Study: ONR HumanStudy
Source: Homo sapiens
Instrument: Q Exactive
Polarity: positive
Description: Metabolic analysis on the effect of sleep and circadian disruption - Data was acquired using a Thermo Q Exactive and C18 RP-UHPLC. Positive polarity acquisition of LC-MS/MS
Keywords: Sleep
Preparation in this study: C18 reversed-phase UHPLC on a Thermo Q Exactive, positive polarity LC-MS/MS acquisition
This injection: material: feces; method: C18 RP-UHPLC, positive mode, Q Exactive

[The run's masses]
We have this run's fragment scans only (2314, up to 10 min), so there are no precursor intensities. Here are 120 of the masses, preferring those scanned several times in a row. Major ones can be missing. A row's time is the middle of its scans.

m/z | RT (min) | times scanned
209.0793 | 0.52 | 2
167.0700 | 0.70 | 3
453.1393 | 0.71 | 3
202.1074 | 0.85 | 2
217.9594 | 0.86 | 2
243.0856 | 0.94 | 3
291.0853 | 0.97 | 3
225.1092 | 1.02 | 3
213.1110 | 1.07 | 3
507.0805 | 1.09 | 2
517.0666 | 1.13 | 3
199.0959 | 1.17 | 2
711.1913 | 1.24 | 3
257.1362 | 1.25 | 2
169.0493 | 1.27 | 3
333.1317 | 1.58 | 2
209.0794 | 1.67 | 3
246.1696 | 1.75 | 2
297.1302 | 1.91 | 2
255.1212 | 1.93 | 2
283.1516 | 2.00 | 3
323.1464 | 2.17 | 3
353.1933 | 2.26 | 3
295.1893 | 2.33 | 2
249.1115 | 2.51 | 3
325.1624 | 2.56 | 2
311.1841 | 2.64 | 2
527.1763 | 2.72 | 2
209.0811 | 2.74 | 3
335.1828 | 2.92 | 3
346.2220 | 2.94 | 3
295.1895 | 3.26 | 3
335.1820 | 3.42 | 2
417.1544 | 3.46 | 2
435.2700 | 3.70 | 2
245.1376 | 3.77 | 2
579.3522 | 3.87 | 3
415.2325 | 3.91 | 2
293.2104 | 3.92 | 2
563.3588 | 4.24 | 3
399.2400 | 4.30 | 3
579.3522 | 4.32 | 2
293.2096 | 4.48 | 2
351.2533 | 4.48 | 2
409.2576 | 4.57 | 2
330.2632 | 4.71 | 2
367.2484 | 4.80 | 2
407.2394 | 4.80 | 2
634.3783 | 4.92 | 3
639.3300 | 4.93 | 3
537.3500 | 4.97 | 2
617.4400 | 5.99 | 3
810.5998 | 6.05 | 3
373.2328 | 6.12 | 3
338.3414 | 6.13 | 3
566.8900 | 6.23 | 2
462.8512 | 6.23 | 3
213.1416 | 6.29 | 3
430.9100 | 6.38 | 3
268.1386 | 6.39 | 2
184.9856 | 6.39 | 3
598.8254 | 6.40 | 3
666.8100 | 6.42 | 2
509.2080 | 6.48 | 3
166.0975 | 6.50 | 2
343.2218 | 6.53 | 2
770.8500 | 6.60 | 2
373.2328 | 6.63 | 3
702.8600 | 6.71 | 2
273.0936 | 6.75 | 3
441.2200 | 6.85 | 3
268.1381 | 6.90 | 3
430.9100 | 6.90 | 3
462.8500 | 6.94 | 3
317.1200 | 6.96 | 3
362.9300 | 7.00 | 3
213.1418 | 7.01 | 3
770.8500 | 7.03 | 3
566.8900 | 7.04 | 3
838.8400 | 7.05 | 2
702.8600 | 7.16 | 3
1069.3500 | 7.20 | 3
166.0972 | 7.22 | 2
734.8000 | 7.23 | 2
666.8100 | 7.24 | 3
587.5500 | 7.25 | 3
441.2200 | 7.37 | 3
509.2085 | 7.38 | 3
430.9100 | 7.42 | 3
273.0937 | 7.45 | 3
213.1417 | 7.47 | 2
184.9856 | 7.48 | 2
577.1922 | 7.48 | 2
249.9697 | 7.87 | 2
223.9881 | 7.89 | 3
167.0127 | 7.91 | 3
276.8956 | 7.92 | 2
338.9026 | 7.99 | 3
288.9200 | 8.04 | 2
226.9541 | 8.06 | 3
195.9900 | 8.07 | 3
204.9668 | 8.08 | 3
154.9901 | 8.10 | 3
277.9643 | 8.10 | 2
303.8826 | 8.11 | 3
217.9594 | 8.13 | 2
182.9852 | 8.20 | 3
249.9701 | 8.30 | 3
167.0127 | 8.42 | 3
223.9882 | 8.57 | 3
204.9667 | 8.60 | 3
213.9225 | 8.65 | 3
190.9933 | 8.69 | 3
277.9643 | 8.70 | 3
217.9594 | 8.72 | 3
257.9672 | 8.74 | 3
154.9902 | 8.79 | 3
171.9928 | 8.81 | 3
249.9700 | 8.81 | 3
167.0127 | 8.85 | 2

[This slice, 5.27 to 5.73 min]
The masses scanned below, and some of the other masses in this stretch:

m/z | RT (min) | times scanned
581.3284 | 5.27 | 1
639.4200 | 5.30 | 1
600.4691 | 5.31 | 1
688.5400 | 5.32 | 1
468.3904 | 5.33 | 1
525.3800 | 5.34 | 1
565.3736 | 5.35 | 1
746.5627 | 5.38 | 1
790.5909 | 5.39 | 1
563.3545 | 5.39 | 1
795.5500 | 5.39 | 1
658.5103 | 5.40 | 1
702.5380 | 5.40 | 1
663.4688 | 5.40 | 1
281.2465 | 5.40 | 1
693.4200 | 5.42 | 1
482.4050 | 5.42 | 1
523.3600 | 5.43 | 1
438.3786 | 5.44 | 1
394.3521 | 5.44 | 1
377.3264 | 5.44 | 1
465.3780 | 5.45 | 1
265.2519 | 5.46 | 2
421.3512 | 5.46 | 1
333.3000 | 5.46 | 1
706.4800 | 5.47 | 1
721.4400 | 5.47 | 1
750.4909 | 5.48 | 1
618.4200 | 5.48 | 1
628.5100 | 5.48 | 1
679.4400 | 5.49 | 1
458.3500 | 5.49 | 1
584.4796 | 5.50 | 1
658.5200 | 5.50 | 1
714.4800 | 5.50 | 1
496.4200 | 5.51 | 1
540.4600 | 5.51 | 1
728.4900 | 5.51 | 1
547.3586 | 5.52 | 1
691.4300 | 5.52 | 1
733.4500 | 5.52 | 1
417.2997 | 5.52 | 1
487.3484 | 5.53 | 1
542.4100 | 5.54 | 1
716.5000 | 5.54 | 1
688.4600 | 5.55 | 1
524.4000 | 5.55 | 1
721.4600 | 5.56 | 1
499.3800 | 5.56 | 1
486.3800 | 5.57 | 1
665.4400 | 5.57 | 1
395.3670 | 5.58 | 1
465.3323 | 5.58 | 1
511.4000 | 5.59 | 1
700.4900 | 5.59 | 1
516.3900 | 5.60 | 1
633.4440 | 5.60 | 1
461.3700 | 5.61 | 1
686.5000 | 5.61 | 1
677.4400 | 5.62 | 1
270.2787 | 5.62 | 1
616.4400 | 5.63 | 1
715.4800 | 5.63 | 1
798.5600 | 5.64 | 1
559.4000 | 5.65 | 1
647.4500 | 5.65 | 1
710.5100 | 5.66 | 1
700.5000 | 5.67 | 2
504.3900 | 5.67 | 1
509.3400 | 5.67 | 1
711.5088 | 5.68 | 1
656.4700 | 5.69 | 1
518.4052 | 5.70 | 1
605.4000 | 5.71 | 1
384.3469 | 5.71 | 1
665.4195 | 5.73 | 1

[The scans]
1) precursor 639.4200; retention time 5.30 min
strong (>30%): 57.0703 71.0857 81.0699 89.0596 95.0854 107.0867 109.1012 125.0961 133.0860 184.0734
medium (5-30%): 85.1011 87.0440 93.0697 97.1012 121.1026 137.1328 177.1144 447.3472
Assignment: Fragments with one fitting formula: 137.1328 C10H17+, 109.1012 C8H13+, 107.0867 C8H11+, 97.1012 C7H13+, 95.0854 C7H11+, 93.0697 C7H9+, 89.0596 C4H9O2+, 87.0440 C4H7O2+, 85.1011 C6H13+, 81.0699 C6H9+, 71.0857 C5H11+, 57.0703 C4H9+. Possible markers: 89.0596 (polyethylene glycol unit). No formula scored well. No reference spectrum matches.

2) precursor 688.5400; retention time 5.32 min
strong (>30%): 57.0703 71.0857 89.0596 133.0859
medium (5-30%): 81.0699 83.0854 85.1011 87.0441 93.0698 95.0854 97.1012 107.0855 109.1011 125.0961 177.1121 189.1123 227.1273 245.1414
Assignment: Fragments with one fitting formula: 109.1011 C8H13+, 107.0855 C8H11+, 97.1012 C7H13+, 95.0854 C7H11+, 93.0698 C7H9+, 89.0596 C4H9O2+, 87.0441 C4H7O2+, 85.1011 C6H13+, 83.0854 C6H11+, 81.0699 C6H9+, 71.0857 C5H11+, 57.0703 C4H9+. Possible markers: 89.0596 (polyethylene glycol unit). Tentative formulas, best first: C38H74NO9+, score 0.12. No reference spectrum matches.

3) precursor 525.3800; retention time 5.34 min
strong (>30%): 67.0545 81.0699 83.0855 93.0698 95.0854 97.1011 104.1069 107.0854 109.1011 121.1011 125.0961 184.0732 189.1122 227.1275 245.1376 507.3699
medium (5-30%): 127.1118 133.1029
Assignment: Neutral losses: H2O to 507.3699. Fragments with one fitting formula: 121.1011 C9H13+, 109.1011 C8H13+, 107.0854 C8H11+, 104.1069 C5H14NO+, 97.1011 C7H13+, 95.0854 C7H11+, 93.0698 C7H9+, 83.0855 C6H11+, 81.0699 C6H9+, 67.0545 C5H7+. Possible markers: 104.1069 (choline). No formula scored well. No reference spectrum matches.

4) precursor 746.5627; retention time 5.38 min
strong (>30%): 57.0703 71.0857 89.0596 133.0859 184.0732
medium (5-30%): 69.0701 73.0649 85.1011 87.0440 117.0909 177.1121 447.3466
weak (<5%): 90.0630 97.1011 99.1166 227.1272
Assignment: Fragments with one fitting formula: 89.0596 C4H9O2+, 87.0440 C4H7O2+, 85.1011 C6H13+, 71.0857 C5H11+, 69.0701 C5H9+, 57.0703 C4H9+. Possible markers: 89.0596 (polyethylene glycol unit). No formula scored well. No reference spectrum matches.

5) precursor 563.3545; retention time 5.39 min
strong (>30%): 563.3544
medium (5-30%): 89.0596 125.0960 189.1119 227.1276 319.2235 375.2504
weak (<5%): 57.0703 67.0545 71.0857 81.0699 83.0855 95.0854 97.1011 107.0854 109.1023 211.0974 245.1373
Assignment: C30H52NaO8+; most likely C30H52O8 as [M+Na]+. No structure assigned. This ion alone may not settle the call.
Fragment ions: m/z 563.3544 C30H52NaO8+ precursor; m/z 319.2235 C18H32NaO3+; m/z 227.1276 C12H19O4+; m/z 211.0974 C11H15O4+; m/z 189.1119 C9H17O4+; m/z 109.1023 C8H13+; m/z 107.0854 C8H11+; m/z 97.1011 C7H13+; m/z 95.0854 C7H11+; m/z 83.0855 C6H11+; m/z 81.0699 C6H9+; m/z 71.0857 C5H11+; m/z 67.0545 C5H7+; m/z 57.0703 C4H9+

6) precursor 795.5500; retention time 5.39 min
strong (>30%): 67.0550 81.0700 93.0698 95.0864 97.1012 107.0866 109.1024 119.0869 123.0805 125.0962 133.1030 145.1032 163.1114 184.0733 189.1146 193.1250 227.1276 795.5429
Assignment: Fragments with one fitting formula: 107.0866 C8H11+, 97.1012 C7H13+, 95.0864 C7H11+, 93.0698 C7H9+, 81.0700 C6H9+, 67.0550 C5H7+. No formula scored well. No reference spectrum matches.

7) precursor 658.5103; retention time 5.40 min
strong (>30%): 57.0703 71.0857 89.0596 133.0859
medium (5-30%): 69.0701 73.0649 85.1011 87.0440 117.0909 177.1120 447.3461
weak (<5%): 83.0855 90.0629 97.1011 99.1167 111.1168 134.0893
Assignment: [M+NH4]+ of C33H68O11; a weak lead is C13-Alcohol-10-ethoxylate, CCCCCCCCCCCCCOCCOCCOCCOCCOCCOCCOCCOCCOCCOCCO or something close to it. Class: Organooxygen compounds.
Candidates for C33H68O11 [M+NH4]+, with the chance of each: C13-Alcohol-10-ethoxylate, CCCCCCCCCCCCCOCCOCCOCCOCCOCCOCCOCCOCCOCCOCCO (0.38); CC(C)CCCCCCCCCCOCCOCCOCCOCCOCCOCCOCCOCCOCCOCCO (0.04); not listed (0.58)
Fragment ions: m/z 177.1120 C8H17O4+; m/z 133.0859 C6H13O3+; m/z 117.0909 C6H13O2+; m/z 111.1168 C8H15+; m/z 99.1167 C7H15+; m/z 97.1011 C7H13+; m/z 89.0596 C4H9O2+; m/z 87.0440 C4H7O2+; m/z 85.1011 C6H13+; m/z 83.0855 C6H11+; m/z 73.0649 C4H9O+; m/z 71.0857 C5H11+; m/z 69.0701 C5H9+; m/z 57.0703 C4H9+

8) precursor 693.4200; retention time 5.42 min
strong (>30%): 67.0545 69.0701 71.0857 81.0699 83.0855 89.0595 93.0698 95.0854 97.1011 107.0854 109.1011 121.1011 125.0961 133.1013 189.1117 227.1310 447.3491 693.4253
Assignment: Fragments with one fitting formula: 133.1013 C10H13+, 121.1011 C9H13+, 109.1011 C8H13+, 107.0854 C8H11+, 97.1011 C7H13+, 95.0854 C7H11+, 93.0698 C7H9+, 89.0595 C4H9O2+, 83.0855 C6H11+, 81.0699 C6H9+, 71.0857 C5H11+, 69.0701 C5H9+, 67.0545 C5H7+. Possible markers: 89.0595 (polyethylene glycol unit). No formula scored well. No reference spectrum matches.

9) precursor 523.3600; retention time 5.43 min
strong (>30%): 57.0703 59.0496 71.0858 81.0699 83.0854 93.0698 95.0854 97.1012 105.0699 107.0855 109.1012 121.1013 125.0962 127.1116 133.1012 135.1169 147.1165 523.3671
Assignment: Ion formula probably C30H51O7+.
Fragment ions: m/z 523.3671 C30H51O7+ precursor; m/z 147.1165 C11H15+; m/z 135.1169 C10H15+; m/z 133.1012 C10H13+; m/z 127.1116 C8H15O+; m/z 121.1013 C9H13+; m/z 109.1012 C8H13+; m/z 107.0855 C8H11+; m/z 105.0699 C8H9+; m/z 97.1012 C7H13+; m/z 95.0854 C7H11+; m/z 93.0698 C7H9+; m/z 83.0854 C6H11+; m/z 81.0699 C6H9+; m/z 71.0858 C5H11+; m/z 59.0496 C3H7O+; m/z 57.0703 C4H9+

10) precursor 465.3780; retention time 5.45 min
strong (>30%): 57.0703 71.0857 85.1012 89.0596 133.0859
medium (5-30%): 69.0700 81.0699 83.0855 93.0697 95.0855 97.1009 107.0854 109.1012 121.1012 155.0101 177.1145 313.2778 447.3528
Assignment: Ion formula probably C25H53O7+. This ion alone may not settle the call.
Fragment ions: m/z 121.1012 C9H13+; m/z 109.1012 C8H13+; m/z 107.0854 C8H11+; m/z 97.1009 C7H13+; m/z 95.0855 C7H11+; m/z 93.0697 C7H9+; m/z 85.1012 C6H13+; m/z 83.0855 C6H11+; m/z 81.0699 C6H9+; m/z 71.0857 C5H11+; m/z 69.0700 C5H9+; m/z 57.0703 C4H9+

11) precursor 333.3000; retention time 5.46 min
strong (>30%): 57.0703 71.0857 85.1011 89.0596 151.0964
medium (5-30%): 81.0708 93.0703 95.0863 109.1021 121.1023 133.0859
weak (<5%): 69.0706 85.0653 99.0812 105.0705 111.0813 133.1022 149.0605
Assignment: [M+H]+ of C19H40O4; a weak lead is 2-[2-(2-tridecoxyethoxy)ethoxy]ethanol, CCCCCCCCCCCCCOCCOCCOCCO or something close to it. Class: Organooxygen compounds.
Fragment ions: m/z 151.0964 C6H15O4+; m/z 133.1022 C10H13+; m/z 121.1023 C9H13+; m/z 111.0813 C7H11O+; m/z 109.1021 C8H13+; m/z 105.0705 C8H9+; m/z 99.0812 C6H11O+; m/z 95.0863 C7H11+; m/z 93.0703 C7H9+; m/z 85.1011 C6H13+; m/z 85.0653 C5H9O+; m/z 81.0708 C6H9+; m/z 71.0857 C5H11+; m/z 69.0706 C5H9+; m/z 57.0703 C4H9+

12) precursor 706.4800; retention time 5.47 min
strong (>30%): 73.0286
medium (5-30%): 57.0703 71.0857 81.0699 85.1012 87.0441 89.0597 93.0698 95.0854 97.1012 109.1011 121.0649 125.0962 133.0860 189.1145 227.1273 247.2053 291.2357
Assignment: Fragments with one fitting formula: 109.1011 C8H13+, 97.1012 C7H13+, 95.0854 C7H11+, 93.0698 C7H9+, 89.0597 C4H9O2+, 87.0441 C4H7O2+, 85.1012 C6H13+, 81.0699 C6H9+, 73.0286 C3H5O2+, 71.0857 C5H11+, 57.0703 C4H9+. Possible markers: 89.0597 (polyethylene glycol unit). No formula scored well. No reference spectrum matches.

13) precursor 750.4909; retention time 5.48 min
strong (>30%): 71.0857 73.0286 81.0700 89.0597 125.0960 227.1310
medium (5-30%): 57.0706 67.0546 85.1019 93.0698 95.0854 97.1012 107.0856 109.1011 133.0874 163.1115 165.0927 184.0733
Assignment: Fragments with one fitting formula: 109.1011 C8H13+, 107.0856 C8H11+, 97.1012 C7H13+, 95.0854 C7H11+, 93.0698 C7H9+, 89.0597 C4H9O2+, 85.1019 C6H13+, 81.0700 C6H9+, 73.0286 C3H5O2+, 71.0857 C5H11+, 67.0546 C5H7+, 57.0706 C4H9+. Possible markers: 89.0597 (polyethylene glycol unit). No formula scored well. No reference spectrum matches.

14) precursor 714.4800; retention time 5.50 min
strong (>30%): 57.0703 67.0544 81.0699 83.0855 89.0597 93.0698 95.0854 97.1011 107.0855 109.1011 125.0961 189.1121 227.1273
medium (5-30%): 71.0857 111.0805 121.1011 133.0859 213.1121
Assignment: Ion formula probably C38H68NO11+.
Fragment ions: m/z 227.1273 C12H19O4+; m/z 213.1121 C11H17O4+; m/z 189.1121 C9H17O4+; m/z 121.1011 C9H13+; m/z 111.0805 C7H11O+; m/z 109.1011 C8H13+; m/z 107.0855 C8H11+; m/z 97.1011 C7H13+; m/z 95.0854 C7H11+; m/z 93.0698 C7H9+; m/z 83.0855 C6H11+; m/z 81.0699 C6H9+; m/z 71.0857 C5H11+; m/z 67.0544 C5H7+; m/z 57.0703 C4H9+

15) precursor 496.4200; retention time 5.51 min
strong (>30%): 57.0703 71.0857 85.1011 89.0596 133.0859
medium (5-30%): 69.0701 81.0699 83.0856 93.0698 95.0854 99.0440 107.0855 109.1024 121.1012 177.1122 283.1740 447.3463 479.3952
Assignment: [M+NH4]+ of C26H54O7; a weak lead is 3,6,9,12,15,18-Hexaoxadotriacontan-1-ol, CCCCCCCCCCCCCCOCCOCCOCCOCCOCCOCCO or something close to it. Class: Organooxygen compounds.
Fragment ions: m/z 479.3952 C26H55O7+; m/z 283.1740 C12H27O7+; m/z 121.1012 C9H13+; m/z 107.0855 C8H11+; m/z 99.0440 C5H7O2+; m/z 95.0854 C7H11+; m/z 93.0698 C7H9+; m/z 85.1011 C6H13+; m/z 83.0856 C6H11+; m/z 81.0699 C6H9+; m/z 71.0857 C5H11+; m/z 69.0701 C5H9+; m/z 57.0703 C4H9+

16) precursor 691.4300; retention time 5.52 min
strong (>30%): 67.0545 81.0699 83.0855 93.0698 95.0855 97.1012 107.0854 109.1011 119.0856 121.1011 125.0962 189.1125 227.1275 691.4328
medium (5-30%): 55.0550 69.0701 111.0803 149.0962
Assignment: Fragments with one fitting formula: 121.1011 C9H13+, 119.0856 C9H11+, 109.1011 C8H13+, 107.0854 C8H11+, 97.1012 C7H13+, 95.0855 C7H11+, 93.0698 C7H9+, 83.0855 C6H11+, 81.0699 C6H9+, 69.0701 C5H9+, 67.0545 C5H7+, 55.0550 C4H7+. No formula scored well. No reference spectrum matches.

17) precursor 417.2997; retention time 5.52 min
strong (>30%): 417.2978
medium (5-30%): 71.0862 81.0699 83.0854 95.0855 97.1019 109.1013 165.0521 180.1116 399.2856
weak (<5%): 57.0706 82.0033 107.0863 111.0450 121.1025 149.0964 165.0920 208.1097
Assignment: C24H42NaO4+; most likely C24H42O4 as [M+Na]+. No structure assigned.
Fragment ions: m/z 417.2978 C24H42NaO4+ precursor; m/z 399.2856 C24H40NaO3+; m/z 208.1097 C12H16O3+•; m/z 165.0920 C10H13O2+; m/z 165.0521 C7H10NaO3+; m/z 149.0964 C10H13O+; m/z 111.0450 C6H7O2+; m/z 109.1013 C8H13+; m/z 107.0863 C8H11+; m/z 97.1019 C7H13+; m/z 95.0855 C7H11+; m/z 83.0854 C6H11+; m/z 81.0699 C6H9+; m/z 71.0862 C5H11+; m/z 57.0706 C4H9+

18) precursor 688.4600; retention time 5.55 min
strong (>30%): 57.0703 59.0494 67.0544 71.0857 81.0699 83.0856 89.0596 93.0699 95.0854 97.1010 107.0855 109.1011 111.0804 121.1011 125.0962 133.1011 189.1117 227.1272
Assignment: Fragments with one fitting formula: 133.1011 C10H13+, 121.1011 C9H13+, 109.1011 C8H13+, 107.0855 C8H11+, 97.1010 C7H13+, 95.0854 C7H11+, 93.0699 C7H9+, 89.0596 C4H9O2+, 83.0856 C6H11+, 81.0699 C6H9+, 71.0857 C5H11+, 67.0544 C5H7+, 59.0494 C3H7O+, 57.0703 C4H9+. Possible markers: 89.0596 (polyethylene glycol unit). Tentative formulas, best first: C36H66NO11+, score 0.10. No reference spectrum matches.

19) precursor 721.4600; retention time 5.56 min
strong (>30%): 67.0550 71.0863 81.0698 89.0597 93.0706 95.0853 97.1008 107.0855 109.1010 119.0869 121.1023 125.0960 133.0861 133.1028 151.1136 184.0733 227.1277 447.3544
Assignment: Fragments with one fitting formula: 121.1023 C9H13+, 109.1010 C8H13+, 107.0855 C8H11+, 97.1008 C7H13+, 95.0853 C7H11+, 93.0706 C7H9+, 89.0597 C4H9O2+, 81.0698 C6H9+, 71.0863 C5H11+, 67.0550 C5H7+. Possible markers: 89.0597 (polyethylene glycol unit). No formula scored well. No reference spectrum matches.

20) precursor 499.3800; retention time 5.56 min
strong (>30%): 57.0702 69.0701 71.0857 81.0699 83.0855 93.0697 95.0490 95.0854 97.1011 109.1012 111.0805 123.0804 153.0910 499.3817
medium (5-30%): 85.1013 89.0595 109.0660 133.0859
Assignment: Fragments with one fitting formula: 109.1012 C8H13+, 97.1011 C7H13+, 95.0854 C7H11+, 93.0697 C7H9+, 89.0595 C4H9O2+, 85.1013 C6H13+, 83.0855 C6H11+, 81.0699 C6H9+, 71.0857 C5H11+, 69.0701 C5H9+, 57.0702 C4H9+. Possible markers: 89.0595 (polyethylene glycol unit). No formula scored well. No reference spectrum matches. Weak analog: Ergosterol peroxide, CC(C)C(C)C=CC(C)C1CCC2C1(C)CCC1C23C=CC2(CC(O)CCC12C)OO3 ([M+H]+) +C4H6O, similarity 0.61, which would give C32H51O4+.

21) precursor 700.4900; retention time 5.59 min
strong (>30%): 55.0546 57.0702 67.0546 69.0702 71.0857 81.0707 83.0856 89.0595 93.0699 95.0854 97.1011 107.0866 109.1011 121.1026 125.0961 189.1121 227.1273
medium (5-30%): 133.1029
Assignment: Tentative formulas, best first: C38H71NO8P+, score 0.55. The first would be C38H70NO8P as [M+H]+. If C38H71NO8P+: assigned ions: 227.1273 C12H19O4+, 189.1121 C9H17O4+, 109.1011 C8H13+, 107.0866 C8H11+, 97.1011 C7H13+, 95.0854 C7H11+, 93.0699 C7H9+, 83.0856 C6H11+, 81.0707 C6H9+, 71.0857 C5H11+, 69.0702 C5H9+, 67.0546 C5H7+, 57.0702 C4H9+, 55.0546 C4H7+. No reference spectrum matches.

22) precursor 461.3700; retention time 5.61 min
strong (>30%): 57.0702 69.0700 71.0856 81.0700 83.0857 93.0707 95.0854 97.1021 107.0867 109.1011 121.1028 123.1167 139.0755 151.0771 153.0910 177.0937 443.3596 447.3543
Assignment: Neutral losses: H2O to 443.3596. Fragments with one fitting formula: 123.1167 C9H15+, 109.1011 C8H13+, 107.0867 C8H11+, 97.1021 C7H13+, 95.0854 C7H11+, 93.0707 C7H9+, 83.0857 C6H11+, 81.0700 C6H9+, 71.0856 C5H11+, 69.0700 C5H9+, 57.0702 C4H9+. No formula scored well. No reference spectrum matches.

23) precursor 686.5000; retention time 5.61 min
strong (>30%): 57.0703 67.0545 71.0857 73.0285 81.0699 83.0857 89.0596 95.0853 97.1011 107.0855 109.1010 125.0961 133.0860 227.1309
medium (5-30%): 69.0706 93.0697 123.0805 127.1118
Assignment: The ion is C34H72NO12+. Class: Carboxylic acids and derivatives. This scan alone may not settle the call.
Fragment ions: m/z 227.1309 C15H17NO+•; m/z 133.0860 C6H13O3+; m/z 127.1118 C8H15O+; m/z 109.1010 C8H13+; m/z 107.0855 C8H11+; m/z 97.1011 C7H13+; m/z 95.0853 C7H11+; m/z 93.0697 C7H9+; m/z 89.0596 C4H9O2+; m/z 83.0857 C6H11+; m/z 81.0699 C6H9+; m/z 73.0285 C3H5O2+; m/z 71.0857 C5H11+; m/z 69.0706 C5H9+; m/z 67.0545 C5H7+; m/z 57.0703 C4H9+

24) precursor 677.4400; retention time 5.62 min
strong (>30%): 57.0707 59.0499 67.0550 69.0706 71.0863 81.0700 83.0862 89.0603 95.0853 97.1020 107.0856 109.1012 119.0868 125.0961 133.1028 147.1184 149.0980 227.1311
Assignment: Fragments with one fitting formula: 109.1012 C8H13+, 107.0856 C8H11+, 97.1020 C7H13+, 95.0853 C7H11+, 89.0603 C4H9O2+, 83.0862 C6H11+, 81.0700 C6H9+, 71.0863 C5H11+, 69.0706 C5H9+, 67.0550 C5H7+, 59.0499 C3H7O+, 57.0707 C4H9+. Possible markers: 89.0603 (polyethylene glycol unit). No formula scored well. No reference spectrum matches.

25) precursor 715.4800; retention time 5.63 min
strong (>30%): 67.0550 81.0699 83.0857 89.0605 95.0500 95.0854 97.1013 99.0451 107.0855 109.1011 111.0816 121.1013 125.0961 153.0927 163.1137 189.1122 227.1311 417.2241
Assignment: Fragments with one fitting formula: 121.1013 C9H13+, 111.0816 C7H11O+, 109.1011 C8H13+, 107.0855 C8H11+, 99.0451 C5H7O2+, 97.1013 C7H13+, 95.0854 C7H11+, 95.0500 C6H7O+, 89.0605 C4H9O2+, 83.0857 C6H11+, 81.0699 C6H9+, 67.0550 C5H7+. Possible markers: 89.0605 (polyethylene glycol unit). No formula scored well. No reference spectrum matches.

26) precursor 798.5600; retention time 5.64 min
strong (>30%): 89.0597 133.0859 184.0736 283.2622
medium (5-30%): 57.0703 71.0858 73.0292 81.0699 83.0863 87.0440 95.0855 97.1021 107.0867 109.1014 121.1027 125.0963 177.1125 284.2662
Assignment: Likely the lipid PC 36:4;O (C44H80NO9P, [M+H]+). This scan alone may not settle the call.
Fragment ions: m/z 283.2622 C18H35O2+; m/z 184.0736 C5H15NO4P+; m/z 109.1014 C8H13+; m/z 107.0867 C8H11+; m/z 97.1021 C7H13+; m/z 95.0855 C7H11+; m/z 87.0440 C4H7O2+; m/z 83.0863 C6H11+; m/z 81.0699 C6H9+; m/z 73.0292 C3H5O2+; m/z 71.0858 C5H11+; m/z 57.0703 C4H9+

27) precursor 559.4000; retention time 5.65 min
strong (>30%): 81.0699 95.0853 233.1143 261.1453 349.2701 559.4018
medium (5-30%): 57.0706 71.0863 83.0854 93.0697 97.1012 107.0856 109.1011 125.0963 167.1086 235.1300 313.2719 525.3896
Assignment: Fragments with one fitting formula: 109.1011 C8H13+, 107.0856 C8H11+, 97.1012 C7H13+, 95.0853 C7H11+, 93.0697 C7H9+, 83.0854 C6H11+, 81.0699 C6H9+, 71.0863 C5H11+, 57.0706 C4H9+. No formula scored well. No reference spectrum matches.

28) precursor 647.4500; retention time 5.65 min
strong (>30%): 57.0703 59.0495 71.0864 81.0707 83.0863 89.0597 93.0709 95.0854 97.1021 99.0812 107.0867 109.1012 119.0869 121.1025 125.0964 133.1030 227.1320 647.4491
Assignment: Fragments with one fitting formula: 109.1012 C8H13+, 107.0867 C8H11+, 99.0812 C6H11O+, 97.1021 C7H13+, 95.0854 C7H11+, 93.0709 C7H9+, 89.0597 C4H9O2+, 83.0863 C6H11+, 81.0707 C6H9+, 71.0864 C5H11+, 59.0495 C3H7O+, 57.0703 C4H9+. Possible markers: 89.0597 (polyethylene glycol unit). No formula scored well. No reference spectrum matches.

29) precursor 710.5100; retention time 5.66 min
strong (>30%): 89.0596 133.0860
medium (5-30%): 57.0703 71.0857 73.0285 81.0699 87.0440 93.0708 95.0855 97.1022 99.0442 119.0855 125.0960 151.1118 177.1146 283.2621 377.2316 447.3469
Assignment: Likely the lipid PC O-30:2 (C38H74NO7P, [M+Na]+). This ion alone may not settle the call.
Fragment ions: m/z 283.2621 C18H35O2+; m/z 151.1118 C10H15O+; m/z 119.0855 C9H11+; m/z 99.0442 C5H7O2+; m/z 97.1022 C7H13+; m/z 95.0855 C7H11+; m/z 93.0708 C7H9+; m/z 87.0440 C4H7O2+; m/z 81.0699 C6H9+; m/z 73.0285 C3H5O2+; m/z 71.0857 C5H11+; m/z 57.0703 C4H9+

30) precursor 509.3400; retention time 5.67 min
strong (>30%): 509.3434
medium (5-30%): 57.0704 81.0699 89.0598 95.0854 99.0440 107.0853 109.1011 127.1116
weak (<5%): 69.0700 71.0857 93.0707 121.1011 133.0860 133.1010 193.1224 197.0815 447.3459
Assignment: Ion formula probably C27H50NaO7+. This ion alone may not settle the call.
Fragment ions: m/z 509.3434 C27H50NaO7+ precursor; m/z 447.3459 C26H48NaO4+; m/z 197.0815 C10H13O4+; m/z 193.1224 C12H17O2+; m/z 133.1010 C10H13+; m/z 127.1116 C8H15O+; m/z 121.1011 C9H13+; m/z 109.1011 C8H13+; m/z 107.0853 C8H11+; m/z 99.0440 C5H7O2+; m/z 95.0854 C7H11+; m/z 93.0707 C7H9+; m/z 81.0699 C6H9+; m/z 71.0857 C5H11+; m/z 69.0700 C5H9+; m/z 57.0704 C4H9+

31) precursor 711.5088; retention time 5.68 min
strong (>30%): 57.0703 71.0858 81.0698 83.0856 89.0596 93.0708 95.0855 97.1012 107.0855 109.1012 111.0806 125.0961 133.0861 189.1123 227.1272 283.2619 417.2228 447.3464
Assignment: Fragments with one fitting formula: 109.1012 C8H13+, 107.0855 C8H11+, 97.1012 C7H13+, 95.0855 C7H11+, 93.0708 C7H9+, 89.0596 C4H9O2+, 83.0856 C6H11+, 81.0698 C6H9+, 71.0858 C5H11+, 57.0703 C4H9+. Possible markers: 89.0596 (polyethylene glycol unit). No formula scored well. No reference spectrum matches.

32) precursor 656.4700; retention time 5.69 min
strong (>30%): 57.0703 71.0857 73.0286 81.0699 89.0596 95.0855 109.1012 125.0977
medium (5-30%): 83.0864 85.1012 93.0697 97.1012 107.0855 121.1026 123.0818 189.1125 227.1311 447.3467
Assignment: Ion formula probably C36H66NO9+. This ion alone may not settle the call.
Fragment ions: m/z 447.3467 C28H47O4+; m/z 227.1311 C15H17NO+•; m/z 189.1125 C9H17O4+; m/z 109.1012 C8H13+; m/z 107.0855 C8H11+; m/z 97.1012 C7H13+; m/z 95.0855 C7H11+; m/z 93.0697 C7H9+; m/z 85.1012 C6H13+; m/z 83.0864 C6H11+; m/z 81.0699 C6H9+; m/z 73.0286 C3H5O2+; m/z 71.0857 C5H11+; m/z 57.0703 C4H9+

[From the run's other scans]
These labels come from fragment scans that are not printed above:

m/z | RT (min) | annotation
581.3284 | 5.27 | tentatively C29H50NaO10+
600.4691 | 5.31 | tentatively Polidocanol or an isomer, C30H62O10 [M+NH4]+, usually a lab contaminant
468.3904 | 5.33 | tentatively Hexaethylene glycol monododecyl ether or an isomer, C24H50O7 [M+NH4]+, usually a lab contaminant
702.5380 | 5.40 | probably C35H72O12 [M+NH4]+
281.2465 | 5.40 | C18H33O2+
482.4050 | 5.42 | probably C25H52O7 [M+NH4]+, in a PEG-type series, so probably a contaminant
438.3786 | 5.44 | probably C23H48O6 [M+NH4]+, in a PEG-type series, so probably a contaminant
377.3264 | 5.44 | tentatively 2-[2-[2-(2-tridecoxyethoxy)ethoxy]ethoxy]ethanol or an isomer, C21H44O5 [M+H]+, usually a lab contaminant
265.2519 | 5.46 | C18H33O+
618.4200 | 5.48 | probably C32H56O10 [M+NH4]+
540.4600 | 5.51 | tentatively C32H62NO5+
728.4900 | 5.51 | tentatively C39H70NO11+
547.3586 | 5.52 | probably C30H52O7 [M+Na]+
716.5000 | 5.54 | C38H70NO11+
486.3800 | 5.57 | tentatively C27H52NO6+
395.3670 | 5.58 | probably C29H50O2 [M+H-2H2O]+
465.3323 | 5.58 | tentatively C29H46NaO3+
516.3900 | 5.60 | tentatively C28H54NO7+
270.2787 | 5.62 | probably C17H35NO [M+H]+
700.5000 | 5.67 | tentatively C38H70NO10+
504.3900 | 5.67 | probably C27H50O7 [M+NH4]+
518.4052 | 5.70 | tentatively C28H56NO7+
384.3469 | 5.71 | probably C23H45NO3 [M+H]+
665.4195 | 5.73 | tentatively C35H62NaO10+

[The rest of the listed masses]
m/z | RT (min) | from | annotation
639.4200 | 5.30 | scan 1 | no label
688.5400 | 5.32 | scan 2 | no label
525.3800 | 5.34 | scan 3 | no label
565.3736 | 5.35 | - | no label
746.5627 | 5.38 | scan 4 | no label
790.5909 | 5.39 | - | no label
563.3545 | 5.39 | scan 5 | probably C30H52O8 [M+Na]+
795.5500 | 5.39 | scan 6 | no label
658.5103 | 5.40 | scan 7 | tentatively C13-Alcohol-10-ethoxylate or an isomer, C33H68O11 [M+NH4]+, usually a lab contaminant
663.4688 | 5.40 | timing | probably [M+Na]+ of the molecule that gives 658.5103 (tentatively C13-Alcohol-10-ethoxylate or an isomer), usually a lab contaminant
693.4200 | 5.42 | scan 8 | no label
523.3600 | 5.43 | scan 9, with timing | tentatively C30H51O7+, though it may just be [M+2Na-H]+ of the molecule that gives 496.4200 (tentatively 3,6,9,12,15,18-Hexaoxadotriacontan-1-ol or an isomer), usually a lab contaminant
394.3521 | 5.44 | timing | probably [M+NH4]+ of the molecule that gives 377.3264 (C21H44O5), usually a lab contaminant
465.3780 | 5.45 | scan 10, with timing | probably [M+H]+ of the molecule that gives 482.4050 (C25H52O7), in a PEG-type series, so probably a contaminant
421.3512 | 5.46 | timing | probably [M+H]+ of the molecule that gives 438.3786 (C23H48O6), in a PEG-type series, so probably a contaminant
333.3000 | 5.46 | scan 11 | tentatively 2-[2-(2-tridecoxyethoxy)ethoxy]ethanol or an isomer, C19H40O4 [M+H]+, usually a lab contaminant
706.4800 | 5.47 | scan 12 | no label
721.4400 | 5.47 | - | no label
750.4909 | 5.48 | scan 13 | no label
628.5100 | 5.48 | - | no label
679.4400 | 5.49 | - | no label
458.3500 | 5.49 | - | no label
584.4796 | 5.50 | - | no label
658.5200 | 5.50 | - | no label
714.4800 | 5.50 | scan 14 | tentatively C38H68NO11+
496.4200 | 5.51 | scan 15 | tentatively 3,6,9,12,15,18-Hexaoxadotriacontan-1-ol or an isomer, C26H54O7 [M+NH4]+, usually a lab contaminant
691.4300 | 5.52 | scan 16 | no label
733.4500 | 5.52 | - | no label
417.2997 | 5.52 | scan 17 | probably C24H42O4 [M+Na]+
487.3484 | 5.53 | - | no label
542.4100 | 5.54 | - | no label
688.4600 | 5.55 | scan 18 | no label
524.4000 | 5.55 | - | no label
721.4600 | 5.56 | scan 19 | no label
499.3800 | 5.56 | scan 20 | no label
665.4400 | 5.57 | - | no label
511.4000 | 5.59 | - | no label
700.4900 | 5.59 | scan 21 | no label
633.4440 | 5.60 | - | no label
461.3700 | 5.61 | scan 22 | no label
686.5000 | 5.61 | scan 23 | probably C34H72NO12+
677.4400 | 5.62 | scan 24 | no label
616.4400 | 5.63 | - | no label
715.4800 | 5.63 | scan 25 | no label
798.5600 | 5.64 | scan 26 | likely PC 36:4;O, C44H80NO9P [M+H]+
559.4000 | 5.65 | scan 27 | no label
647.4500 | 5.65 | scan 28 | no label
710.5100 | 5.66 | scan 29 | likely PC O-30:2, C38H74NO7P [M+Na]+
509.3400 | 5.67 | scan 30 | tentatively C27H50NaO7+
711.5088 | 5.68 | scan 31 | no label
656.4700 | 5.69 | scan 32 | tentatively C36H66NO9+
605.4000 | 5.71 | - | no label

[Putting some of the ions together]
- At 5.40 min, 2 masses probably come from one molecule, tentatively C13-Alcohol-10-ethoxylate or an isomer (C33H68O11), usually a lab contaminant: 658.5103 [M+NH4]+ and 663.4688 [M+Na]+.
- At 5.42 min, 2 masses probably come from one molecule, C25H52O7, in a PEG-type series, so probably a contaminant: 482.4050 [M+NH4]+ and 465.3780 [M+H]+.
- At 5.44 min, 2 masses probably come from one molecule, C23H48O6, in a PEG-type series, so probably a contaminant: 438.3786 [M+NH4]+ and 421.3512 [M+H]+.
- At 5.44 min, 2 masses probably come from one molecule, tentatively 2-[2-[2-(2-tridecoxyethoxy)ethoxy]ethoxy]ethanol or an isomer (C21H44O5), usually a lab contaminant: 377.3264 [M+H]+ and 394.3521 [M+NH4]+.